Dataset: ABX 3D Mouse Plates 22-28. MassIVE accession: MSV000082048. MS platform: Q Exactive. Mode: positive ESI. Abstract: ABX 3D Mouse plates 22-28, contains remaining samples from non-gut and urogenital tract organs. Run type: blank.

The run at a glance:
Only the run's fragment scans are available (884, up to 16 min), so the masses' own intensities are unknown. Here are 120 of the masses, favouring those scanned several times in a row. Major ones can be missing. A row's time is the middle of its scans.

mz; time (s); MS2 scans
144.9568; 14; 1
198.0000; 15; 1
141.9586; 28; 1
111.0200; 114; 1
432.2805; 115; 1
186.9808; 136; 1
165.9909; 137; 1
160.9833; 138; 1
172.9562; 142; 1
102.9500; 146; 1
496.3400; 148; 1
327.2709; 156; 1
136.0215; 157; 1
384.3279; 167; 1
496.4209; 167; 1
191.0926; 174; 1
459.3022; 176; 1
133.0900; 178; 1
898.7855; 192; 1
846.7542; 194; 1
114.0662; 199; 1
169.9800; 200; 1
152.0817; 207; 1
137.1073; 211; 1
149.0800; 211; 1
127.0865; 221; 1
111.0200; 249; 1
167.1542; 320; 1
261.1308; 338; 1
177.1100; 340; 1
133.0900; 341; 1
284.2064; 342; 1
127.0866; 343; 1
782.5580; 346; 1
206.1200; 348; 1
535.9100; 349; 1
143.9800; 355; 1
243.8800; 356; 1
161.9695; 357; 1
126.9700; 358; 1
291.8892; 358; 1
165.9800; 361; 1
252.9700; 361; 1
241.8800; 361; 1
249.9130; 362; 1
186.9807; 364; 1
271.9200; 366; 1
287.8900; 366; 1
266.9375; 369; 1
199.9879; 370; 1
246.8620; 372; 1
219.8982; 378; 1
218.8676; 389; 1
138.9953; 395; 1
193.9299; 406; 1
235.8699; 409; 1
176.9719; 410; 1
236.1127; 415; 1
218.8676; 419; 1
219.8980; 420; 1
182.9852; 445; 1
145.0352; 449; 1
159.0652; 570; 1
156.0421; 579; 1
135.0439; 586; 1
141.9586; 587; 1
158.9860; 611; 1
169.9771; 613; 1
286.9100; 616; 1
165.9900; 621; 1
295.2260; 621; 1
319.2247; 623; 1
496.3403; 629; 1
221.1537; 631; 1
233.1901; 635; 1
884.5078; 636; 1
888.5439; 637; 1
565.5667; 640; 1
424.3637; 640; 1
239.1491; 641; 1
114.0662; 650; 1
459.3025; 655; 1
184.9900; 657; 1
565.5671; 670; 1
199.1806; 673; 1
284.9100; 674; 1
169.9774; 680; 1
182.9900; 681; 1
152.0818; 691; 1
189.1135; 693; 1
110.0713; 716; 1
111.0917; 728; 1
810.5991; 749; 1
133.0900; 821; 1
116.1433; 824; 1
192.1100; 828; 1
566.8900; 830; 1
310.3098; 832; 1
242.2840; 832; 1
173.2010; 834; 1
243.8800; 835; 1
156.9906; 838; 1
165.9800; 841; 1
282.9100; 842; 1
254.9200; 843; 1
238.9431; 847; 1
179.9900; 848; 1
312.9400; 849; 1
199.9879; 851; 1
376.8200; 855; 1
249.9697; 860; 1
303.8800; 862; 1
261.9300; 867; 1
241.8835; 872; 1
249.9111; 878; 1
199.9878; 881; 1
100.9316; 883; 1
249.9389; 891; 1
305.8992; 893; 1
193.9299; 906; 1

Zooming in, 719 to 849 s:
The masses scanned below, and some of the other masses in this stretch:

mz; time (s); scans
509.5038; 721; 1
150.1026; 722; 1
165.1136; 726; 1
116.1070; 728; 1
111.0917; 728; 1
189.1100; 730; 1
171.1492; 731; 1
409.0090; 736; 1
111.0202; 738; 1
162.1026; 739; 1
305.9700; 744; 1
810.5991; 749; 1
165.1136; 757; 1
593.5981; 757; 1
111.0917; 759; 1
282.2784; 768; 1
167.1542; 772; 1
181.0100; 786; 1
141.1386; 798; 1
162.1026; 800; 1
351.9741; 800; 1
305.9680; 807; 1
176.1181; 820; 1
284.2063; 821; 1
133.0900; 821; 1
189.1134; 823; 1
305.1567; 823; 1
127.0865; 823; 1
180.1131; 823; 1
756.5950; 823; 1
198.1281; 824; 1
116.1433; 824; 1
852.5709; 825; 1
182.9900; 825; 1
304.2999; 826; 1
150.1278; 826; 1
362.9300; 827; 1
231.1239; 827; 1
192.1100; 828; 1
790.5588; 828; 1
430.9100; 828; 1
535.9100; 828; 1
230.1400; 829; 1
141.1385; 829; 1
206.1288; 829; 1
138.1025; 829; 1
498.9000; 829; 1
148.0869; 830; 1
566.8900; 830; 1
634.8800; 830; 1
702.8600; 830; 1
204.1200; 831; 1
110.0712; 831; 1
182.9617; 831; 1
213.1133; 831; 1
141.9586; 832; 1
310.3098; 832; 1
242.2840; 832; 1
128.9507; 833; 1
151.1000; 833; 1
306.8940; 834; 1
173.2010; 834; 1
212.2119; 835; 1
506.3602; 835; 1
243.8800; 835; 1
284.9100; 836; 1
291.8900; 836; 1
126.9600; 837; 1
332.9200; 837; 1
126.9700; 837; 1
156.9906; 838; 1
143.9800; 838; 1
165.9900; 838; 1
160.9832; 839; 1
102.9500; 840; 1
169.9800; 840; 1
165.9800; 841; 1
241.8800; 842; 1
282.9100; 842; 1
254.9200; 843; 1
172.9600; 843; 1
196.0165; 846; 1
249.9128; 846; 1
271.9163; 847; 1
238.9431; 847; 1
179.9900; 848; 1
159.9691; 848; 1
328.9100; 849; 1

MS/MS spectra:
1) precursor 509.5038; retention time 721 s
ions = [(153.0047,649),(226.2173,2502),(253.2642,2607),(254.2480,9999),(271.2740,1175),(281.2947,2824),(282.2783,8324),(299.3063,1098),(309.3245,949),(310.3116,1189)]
Tentatively N-[2-(tetradecanoylamino)ethyl]hexadecanamide, CCCCCCCCCCCCCCCC(=O)NCCNC(=O)CCCCCCCCCCCCC or a related isomer (C32H64N2O2, [M+H]+). Confidence 0.51.
Peak assignments:
- 310.3116 C20H40NO+
- 309.3245 C20H41N2+
- 299.3063 C18H39N2O+
- 282.2783 C18H36NO+
- 281.2947 C18H37N2+
- 271.2740 C16H35N2O+
- 254.2480 C16H32NO+
- 253.2642 C16H33N2+
- 226.2173 C14H28NO+
Possible structures for C32H64N2O2 [M+H]+ (probability):
- N-[2-(tetradecanoylamino)ethyl]hexadecanamide, CCCCCCCCCCCCCCCC(=O)NCCNC(=O)CCCCCCCCCCCCC 31%
- not listed 69%

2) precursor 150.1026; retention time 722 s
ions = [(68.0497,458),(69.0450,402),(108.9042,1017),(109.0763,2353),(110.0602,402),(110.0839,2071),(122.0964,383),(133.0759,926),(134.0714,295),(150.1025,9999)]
Composition C8H12N3+; not identified further. Confidence 1.00.
Peak assignments:
- 150.1025 precursor
- 134.0714 C7H8N3+
- 133.0759 C8H9N2+
- 109.0763 C6H9N2+
- 69.0450 C3H5N2+
- 68.0497 C4H6N+

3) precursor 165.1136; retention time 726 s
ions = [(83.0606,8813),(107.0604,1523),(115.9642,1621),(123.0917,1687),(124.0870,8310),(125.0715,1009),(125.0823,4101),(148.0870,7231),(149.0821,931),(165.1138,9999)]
Composition C8H13N4+; not identified further. Confidence 1.00.
Peak assignments:
- 165.1138 precursor
- 149.0821 C7H9N4+
- 148.0870 C8H10N3+
- 125.0823 C5H9N4+
- 124.0870 C6H10N3+
- 123.0917 C7H11N2+
- 107.0604 C6H7N2+
- 83.0606 C4H7N2+

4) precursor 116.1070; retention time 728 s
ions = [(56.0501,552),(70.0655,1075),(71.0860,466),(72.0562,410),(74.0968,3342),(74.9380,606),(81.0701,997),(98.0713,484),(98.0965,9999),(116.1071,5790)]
Composition C6H14NO+; not identified further. Confidence 1.00.
Peak assignments:
- 116.1071 precursor
- 98.0965 C6H12N+
- 81.0701 C6H9+
- 74.0968 C4H12N+
- 71.0860 C5H11+
- 70.0655 C4H8N+
- 56.0501 C3H6N+

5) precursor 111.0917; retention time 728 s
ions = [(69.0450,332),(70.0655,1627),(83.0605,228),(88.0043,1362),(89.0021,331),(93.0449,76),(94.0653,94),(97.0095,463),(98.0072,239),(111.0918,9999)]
Composition C6H11N2+; not identified further.

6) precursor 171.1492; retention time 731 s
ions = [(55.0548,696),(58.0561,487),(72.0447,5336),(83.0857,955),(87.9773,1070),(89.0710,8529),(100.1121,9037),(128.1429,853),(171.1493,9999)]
Likely formula C9H18N2O ([M+H]+, ion C9H19N2O+). Confidence 0.92.
Peak assignments:
- 171.1493 precursor
- 128.1429 C8H18N+
- 100.1121 C6H14N+
- 89.0710 C3H9N2O+
- 83.0857 C6H11+
- 72.0447 C3H6NO+
- 55.0548 C4H7+

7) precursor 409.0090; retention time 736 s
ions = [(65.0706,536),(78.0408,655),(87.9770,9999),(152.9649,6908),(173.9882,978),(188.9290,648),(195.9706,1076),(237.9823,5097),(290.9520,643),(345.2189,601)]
Reads as inorganic or metal-containing ion. Confidence 0.80.

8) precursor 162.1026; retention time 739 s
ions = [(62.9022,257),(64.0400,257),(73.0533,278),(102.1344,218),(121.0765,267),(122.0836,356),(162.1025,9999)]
Ion formula probably C9H12N3+.

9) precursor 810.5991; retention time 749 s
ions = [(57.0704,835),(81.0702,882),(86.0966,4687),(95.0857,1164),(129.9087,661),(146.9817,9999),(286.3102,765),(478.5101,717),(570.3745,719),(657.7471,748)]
No annotation.

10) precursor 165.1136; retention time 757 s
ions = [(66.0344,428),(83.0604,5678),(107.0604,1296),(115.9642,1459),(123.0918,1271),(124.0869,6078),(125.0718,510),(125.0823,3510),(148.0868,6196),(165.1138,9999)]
Composition C8H13N4+; not identified further. Confidence 1.00.
Peak assignments:
- 165.1138 precursor
- 148.0868 C8H10N3+
- 125.0823 C5H9N4+
- 124.0869 C6H10N3+
- 123.0918 C7H11N2+
- 107.0604 C6H7N2+
- 83.0604 C4H7N2+
- 66.0344 C4H4N+

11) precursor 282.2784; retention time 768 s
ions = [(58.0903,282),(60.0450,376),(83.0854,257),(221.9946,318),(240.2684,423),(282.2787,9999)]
Likely formula C18H35NO ([M+H]+, ion C18H36NO+). Confidence 0.79.
Peak assignments:
- 282.2787 precursor
- 240.2684 C16H34N+
- 83.0854 C6H11+
- 60.0450 C2H6NO+
Possible structures for C18H35NO [M+H]+ (probability):
- N-cyclohexadecylacetamide, CC(=O)NC1CCCCCCCCCCCCCCC1 7%
- not listed 93%

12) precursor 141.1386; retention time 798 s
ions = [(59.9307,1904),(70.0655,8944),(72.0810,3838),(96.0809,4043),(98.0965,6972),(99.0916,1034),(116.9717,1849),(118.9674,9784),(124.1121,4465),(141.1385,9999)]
Likely formula C8H16N2 ([M+H]+, ion C8H17N2+). Confidence 0.72.
Peak assignments:
- 141.1385 precursor
- 124.1121 C8H14N+
- 99.0916 C5H11N2+
- 98.0965 C6H12N+
- 96.0809 C6H10N+
- 72.0810 C4H10N+
- 70.0655 C4H8N+

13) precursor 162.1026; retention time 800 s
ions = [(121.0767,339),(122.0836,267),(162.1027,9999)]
Composition C9H12N3+; not identified further. Confidence 0.99.
Peak assignments:
- 162.1027 precursor
- 122.0836 C7H10N2+•
- 121.0767 C7H9N2+

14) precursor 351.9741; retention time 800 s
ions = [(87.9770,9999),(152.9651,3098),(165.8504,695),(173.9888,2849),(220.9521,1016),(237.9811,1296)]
Reads as inorganic or metal-containing ion. Confidence 0.80.

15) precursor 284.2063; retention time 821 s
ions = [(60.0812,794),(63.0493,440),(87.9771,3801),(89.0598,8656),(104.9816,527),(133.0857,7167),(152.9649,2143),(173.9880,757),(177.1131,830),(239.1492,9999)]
Likely formula C12H26O6 ([M+NH4]+, ion C12H30NO6+). Confidence 0.89. Likely class: Organooxygen compounds.
Peak assignments:
- 239.1492 C10H23O6+
- 133.0857 C6H13O3+
- 89.0598 C4H9O2+
Possible structures for C12H26O6 [M+NH4]+ (probability):
- 3,6,9,12,15-Pentaoxaheptadecan-1-ol, CCOCCOCCOCCOCCOCCO 32%
- not listed 68%

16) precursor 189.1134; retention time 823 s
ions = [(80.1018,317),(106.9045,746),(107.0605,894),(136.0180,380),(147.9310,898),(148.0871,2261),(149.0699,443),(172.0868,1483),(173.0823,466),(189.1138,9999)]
Composition C10H13N4+; not identified further. Confidence 1.00.
Peak assignments:
- 189.1138 precursor
- 173.0823 C9H9N4+
- 172.0868 C10H10N3+
- 148.0871 C8H10N3+
- 107.0605 C6H7N2+

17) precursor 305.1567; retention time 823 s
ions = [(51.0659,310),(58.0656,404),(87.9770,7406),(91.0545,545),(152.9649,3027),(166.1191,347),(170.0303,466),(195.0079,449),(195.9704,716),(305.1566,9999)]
Unassigned.

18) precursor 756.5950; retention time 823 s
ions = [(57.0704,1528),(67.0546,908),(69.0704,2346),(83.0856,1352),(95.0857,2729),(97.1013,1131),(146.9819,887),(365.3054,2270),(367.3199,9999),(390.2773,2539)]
Tentative formulas, best first: C43H82NO9+ 0.49.

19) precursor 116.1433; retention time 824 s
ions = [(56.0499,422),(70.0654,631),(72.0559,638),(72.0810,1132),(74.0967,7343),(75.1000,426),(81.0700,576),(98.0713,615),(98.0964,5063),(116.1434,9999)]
Likely formula C7H17N ([M+H]+, ion C7H18N+). Confidence 0.97. Likely class: Organonitrogen compounds.
Peak assignments:
- 116.1434 precursor
- 74.0967 C4H12N+
- 72.0810 C4H10N+
Possible structures for C7H17N [M+H]+ (probability):
- N,N-diethylpropan-2-amine, CCN(CC)C(C)C 5%
- CCCN(CC)CC 5%
- not listed 90%

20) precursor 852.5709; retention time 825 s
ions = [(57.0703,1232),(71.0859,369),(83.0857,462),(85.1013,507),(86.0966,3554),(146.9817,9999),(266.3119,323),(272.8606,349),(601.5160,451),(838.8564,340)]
Unknown.

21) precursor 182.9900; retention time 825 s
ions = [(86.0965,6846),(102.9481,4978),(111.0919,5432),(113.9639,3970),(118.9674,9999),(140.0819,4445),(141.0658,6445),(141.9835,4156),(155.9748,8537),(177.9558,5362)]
Reads as inorganic or metal-containing ion. Confidence 0.80.

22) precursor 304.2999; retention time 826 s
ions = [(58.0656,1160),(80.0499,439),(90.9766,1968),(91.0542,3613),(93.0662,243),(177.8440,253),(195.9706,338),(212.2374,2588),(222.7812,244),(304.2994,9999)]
[M]+ of C21H38N: Benzododecinium, CCCCCCCCCCCC[N+](C)(C)Cc1ccccc1, or an isomer much like it. Confidence 0.91. Likely class: Benzene and substituted derivatives.
Peak assignments:
- 304.2994 precursor
- 212.2374 C14H30N+
- 91.0542 C7H7+
- 80.0499 C5H6N+
- 58.0656 C3H8N+
Possible structures for C21H38N [M]+ (probability):
- Benzododecinium, CCCCCCCCCCCC[N+](C)(C)Cc1ccccc1 46%
- not listed 54%

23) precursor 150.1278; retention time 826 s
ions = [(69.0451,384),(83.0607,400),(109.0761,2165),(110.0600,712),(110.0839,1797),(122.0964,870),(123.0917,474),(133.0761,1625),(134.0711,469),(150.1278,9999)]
Composition C10H16N+; not identified further.

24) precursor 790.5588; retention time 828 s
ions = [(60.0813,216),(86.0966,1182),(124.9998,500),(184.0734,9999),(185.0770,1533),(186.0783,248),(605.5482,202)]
Likely formula C42H80NO10P ([M+H]+, ion C42H81NO10P+). Confidence 0.94.
Peak assignments:
- 184.0734 C5H15NO4P+
- 124.9998 C2H6O4P+
- 86.0966 C5H12N+

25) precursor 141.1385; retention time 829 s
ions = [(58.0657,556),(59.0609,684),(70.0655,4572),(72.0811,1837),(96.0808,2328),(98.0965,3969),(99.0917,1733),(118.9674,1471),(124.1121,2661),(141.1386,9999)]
Likely formula C8H16N2 ([M+H]+, ion C8H17N2+). Confidence 0.72.
Peak assignments:
- 141.1386 precursor
- 124.1121 C8H14N+
- 99.0917 C5H11N2+
- 98.0965 C6H12N+
- 96.0808 C6H10N+
- 72.0811 C4H10N+
- 70.0655 C4H8N+
- 59.0609 C2H7N2+
- 58.0657 C3H8N+

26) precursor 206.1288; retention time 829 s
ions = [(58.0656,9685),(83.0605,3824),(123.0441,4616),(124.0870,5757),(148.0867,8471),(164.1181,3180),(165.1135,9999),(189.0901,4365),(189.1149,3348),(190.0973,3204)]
Ion formula probably C11H16N3O+. Confidence 0.77.
Peak assignments:
- 190.0973 C10H12N3O+
- 164.1181 C9H14N3+
- 148.0867 C8H10N3+
- 124.0870 C6H10N3+
- 83.0605 C4H7N2+
- 58.0656 C3H8N+

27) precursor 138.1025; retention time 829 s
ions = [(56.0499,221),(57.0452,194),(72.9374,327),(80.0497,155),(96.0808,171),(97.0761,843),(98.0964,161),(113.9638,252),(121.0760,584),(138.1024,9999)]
Composition C7H12N3+; not identified further. Confidence 1.00.
Peak assignments:
- 138.1024 precursor
- 121.0760 C7H9N2+
- 98.0964 C6H12N+
- 97.0761 C5H9N2+
- 96.0808 C6H10N+
- 80.0497 C5H6N+
- 57.0452 C2H5N2+
- 56.0499 C3H6N+

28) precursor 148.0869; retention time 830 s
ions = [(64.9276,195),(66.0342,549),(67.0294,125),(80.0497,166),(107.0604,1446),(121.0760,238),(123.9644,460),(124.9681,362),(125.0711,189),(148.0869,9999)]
Composition C8H10N3+; not identified further. May be an in-source fragment. Confidence 1.00.
Peak assignments:
- 148.0869 precursor
- 121.0760 C7H9N2+
- 107.0604 C6H7N2+
- 80.0497 C5H6N+
- 67.0294 C3H3N2+
- 66.0342 C4H4N+

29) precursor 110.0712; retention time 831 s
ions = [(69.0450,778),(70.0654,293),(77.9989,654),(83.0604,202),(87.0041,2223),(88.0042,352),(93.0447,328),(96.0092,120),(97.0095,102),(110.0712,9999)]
Ion formula probably C5H8N3+.

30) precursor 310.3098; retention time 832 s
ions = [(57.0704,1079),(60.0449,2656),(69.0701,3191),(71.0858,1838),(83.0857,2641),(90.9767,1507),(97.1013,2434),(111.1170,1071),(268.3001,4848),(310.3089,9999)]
Composition C20H40NO+; not identified further. Confidence 1.00.
Peak assignments:
- 310.3089 precursor
- 268.3001 C18H38N+
- 111.1170 C8H15+
- 97.1013 C7H13+
- 83.0857 C6H11+
- 71.0858 C5H11+
- 69.0701 C5H9+
- 60.0449 C2H6NO+
- 57.0704 C4H9+

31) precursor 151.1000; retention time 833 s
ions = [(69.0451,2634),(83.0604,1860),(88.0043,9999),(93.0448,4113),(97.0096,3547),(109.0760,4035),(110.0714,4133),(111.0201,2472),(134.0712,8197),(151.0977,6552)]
Ion formula probably C7H11N4+. Confidence 0.85.
Peak assignments:
- 151.0977 precursor
- 134.0712 C7H8N3+
- 110.0714 C5H8N3+
- 109.0760 C6H9N2+
- 93.0448 C5H5N2+
- 83.0604 C4H7N2+
- 69.0451 C3H5N2+

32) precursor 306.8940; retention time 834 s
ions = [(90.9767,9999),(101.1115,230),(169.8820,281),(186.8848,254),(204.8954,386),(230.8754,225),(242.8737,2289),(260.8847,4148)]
Reads as inorganic or metal-containing ion. Confidence 0.80.

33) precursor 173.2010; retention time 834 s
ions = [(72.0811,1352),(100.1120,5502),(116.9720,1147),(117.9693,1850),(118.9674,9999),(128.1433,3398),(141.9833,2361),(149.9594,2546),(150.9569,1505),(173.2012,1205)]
Composition C10H25N2+; not identified further. Much of the strong signal is not assigned to this ion.

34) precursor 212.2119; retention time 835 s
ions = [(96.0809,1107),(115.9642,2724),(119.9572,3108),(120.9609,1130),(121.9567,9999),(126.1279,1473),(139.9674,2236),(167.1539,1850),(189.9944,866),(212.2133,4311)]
Ion formula probably C12H26N3+. The call may need more than this one scan. Much of the strong signal is not assigned to this ion.

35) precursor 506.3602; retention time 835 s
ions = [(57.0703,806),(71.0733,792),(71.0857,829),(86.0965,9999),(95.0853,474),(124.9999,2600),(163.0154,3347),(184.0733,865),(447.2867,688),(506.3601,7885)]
Composition C26H53NO6P+; not identified further. Confidence 1.00.
Peak assignments:
- 506.3601 precursor
- 447.2867 C23H44O6P+
- 184.0733 C5H15NO4P+
- 163.0154 C5H8O4P+
- 124.9999 C2H6O4P+
- 95.0853 C7H11+
- 86.0965 C5H12N+
- 71.0857 C5H11+
- 57.0703 C4H9+

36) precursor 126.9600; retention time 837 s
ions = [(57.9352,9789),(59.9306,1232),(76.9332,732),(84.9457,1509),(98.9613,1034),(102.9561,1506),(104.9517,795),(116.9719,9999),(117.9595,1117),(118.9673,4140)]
Reads as inorganic or metal-containing ion. Confidence 0.80.

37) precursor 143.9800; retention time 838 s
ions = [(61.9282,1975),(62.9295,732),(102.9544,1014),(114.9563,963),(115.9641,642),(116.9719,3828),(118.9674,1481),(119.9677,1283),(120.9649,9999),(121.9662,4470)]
Reads as inorganic or metal-containing ion. Confidence 0.80.

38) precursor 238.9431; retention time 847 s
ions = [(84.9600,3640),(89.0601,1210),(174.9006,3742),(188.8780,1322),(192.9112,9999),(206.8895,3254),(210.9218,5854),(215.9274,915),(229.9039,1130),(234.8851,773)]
Reads as inorganic or metal-containing ion. Confidence 0.80.

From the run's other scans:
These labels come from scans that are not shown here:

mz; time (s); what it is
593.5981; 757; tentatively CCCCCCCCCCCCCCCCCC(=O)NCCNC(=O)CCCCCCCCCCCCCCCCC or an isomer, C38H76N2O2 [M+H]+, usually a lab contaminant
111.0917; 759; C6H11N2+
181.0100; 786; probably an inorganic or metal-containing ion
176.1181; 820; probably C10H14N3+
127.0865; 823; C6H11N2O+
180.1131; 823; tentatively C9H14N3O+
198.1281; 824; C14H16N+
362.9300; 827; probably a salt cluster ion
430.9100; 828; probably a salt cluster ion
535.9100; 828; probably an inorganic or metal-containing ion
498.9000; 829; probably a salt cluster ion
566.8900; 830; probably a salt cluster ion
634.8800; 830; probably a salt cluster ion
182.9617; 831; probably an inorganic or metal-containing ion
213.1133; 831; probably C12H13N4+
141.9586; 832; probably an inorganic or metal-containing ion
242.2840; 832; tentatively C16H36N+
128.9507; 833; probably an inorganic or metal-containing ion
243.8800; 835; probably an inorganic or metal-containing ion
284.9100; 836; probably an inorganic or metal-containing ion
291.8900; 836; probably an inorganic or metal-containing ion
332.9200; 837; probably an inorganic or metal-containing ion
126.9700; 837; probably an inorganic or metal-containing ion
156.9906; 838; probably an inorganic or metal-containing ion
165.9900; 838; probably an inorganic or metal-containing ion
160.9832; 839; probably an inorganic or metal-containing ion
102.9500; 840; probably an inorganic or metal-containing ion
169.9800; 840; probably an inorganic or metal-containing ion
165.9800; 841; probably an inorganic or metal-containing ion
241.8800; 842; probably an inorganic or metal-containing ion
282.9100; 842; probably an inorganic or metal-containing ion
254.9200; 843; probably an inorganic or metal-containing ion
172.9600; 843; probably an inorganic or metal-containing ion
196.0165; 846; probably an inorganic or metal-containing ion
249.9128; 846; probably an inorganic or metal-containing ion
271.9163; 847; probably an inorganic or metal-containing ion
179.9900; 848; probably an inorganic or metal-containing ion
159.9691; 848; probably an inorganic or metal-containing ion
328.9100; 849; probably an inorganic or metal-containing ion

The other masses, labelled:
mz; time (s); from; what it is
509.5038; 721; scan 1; tentatively N-[2-(tetradecanoylamino)ethyl]hexadecanamide or an isomer, C32H64N2O2 [M+H]+, usually a lab contaminant
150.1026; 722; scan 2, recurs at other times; C8H12N3+ (perhaps background, or a peak's tail)
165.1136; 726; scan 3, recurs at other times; C8H13N4+ (perhaps background, or a peak's tail)
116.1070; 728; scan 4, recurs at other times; C6H14NO+ (perhaps background, or a peak's tail)
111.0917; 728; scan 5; probably C6H11N2+
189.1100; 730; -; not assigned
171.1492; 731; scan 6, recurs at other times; probably C9H18N2O [M+H]+ (perhaps background, or a peak's tail)
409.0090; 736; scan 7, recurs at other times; probably an inorganic or metal-containing ion (perhaps background, or a peak's tail)
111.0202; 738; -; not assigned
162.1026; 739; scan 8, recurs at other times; tentatively C9H12N3+ (perhaps background, or a peak's tail)
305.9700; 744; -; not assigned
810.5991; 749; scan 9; not assigned
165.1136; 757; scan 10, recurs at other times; C8H13N4+ (perhaps background, or a peak's tail)
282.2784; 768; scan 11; probably C18H35NO [M+H]+
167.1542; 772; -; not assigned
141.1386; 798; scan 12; probably C8H16N2 [M+H]+
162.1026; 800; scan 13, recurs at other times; C9H12N3+ (perhaps background, or a peak's tail)
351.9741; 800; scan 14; probably an inorganic or metal-containing ion
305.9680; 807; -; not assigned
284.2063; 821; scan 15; probably C12H26O6 [M+NH4]+
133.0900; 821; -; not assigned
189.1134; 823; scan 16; C10H13N4+
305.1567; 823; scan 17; not assigned
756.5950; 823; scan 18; not assigned
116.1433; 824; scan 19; probably C7H17N [M+H]+
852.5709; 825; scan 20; not assigned
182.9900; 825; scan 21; probably an inorganic or metal-containing ion
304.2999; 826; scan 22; Benzododecinium or an isomer, C21H38N [M]+, usually a lab contaminant
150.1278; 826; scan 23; probably C10H16N+
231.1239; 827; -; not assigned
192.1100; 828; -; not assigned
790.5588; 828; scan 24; probably C42H80NO10P [M+H]+
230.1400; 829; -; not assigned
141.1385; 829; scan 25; probably C8H16N2 [M+H]+
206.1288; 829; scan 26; tentatively C11H16N3O+
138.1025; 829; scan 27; C7H12N3+
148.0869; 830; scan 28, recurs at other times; C8H10N3+ (perhaps background, or a peak's tail)
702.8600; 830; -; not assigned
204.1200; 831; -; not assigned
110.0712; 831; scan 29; tentatively C5H8N3+
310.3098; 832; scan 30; C20H40NO+
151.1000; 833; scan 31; tentatively C7H11N4+
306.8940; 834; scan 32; probably an inorganic or metal-containing ion
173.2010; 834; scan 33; probably C10H25N2+ (the spectrum may be mixed)
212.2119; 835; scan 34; tentatively C12H26N3+ (the spectrum may be mixed)
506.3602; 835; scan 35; C26H53NO6P+
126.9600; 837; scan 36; probably an inorganic or metal-containing ion
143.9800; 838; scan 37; probably an inorganic or metal-containing ion
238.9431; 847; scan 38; probably an inorganic or metal-containing ion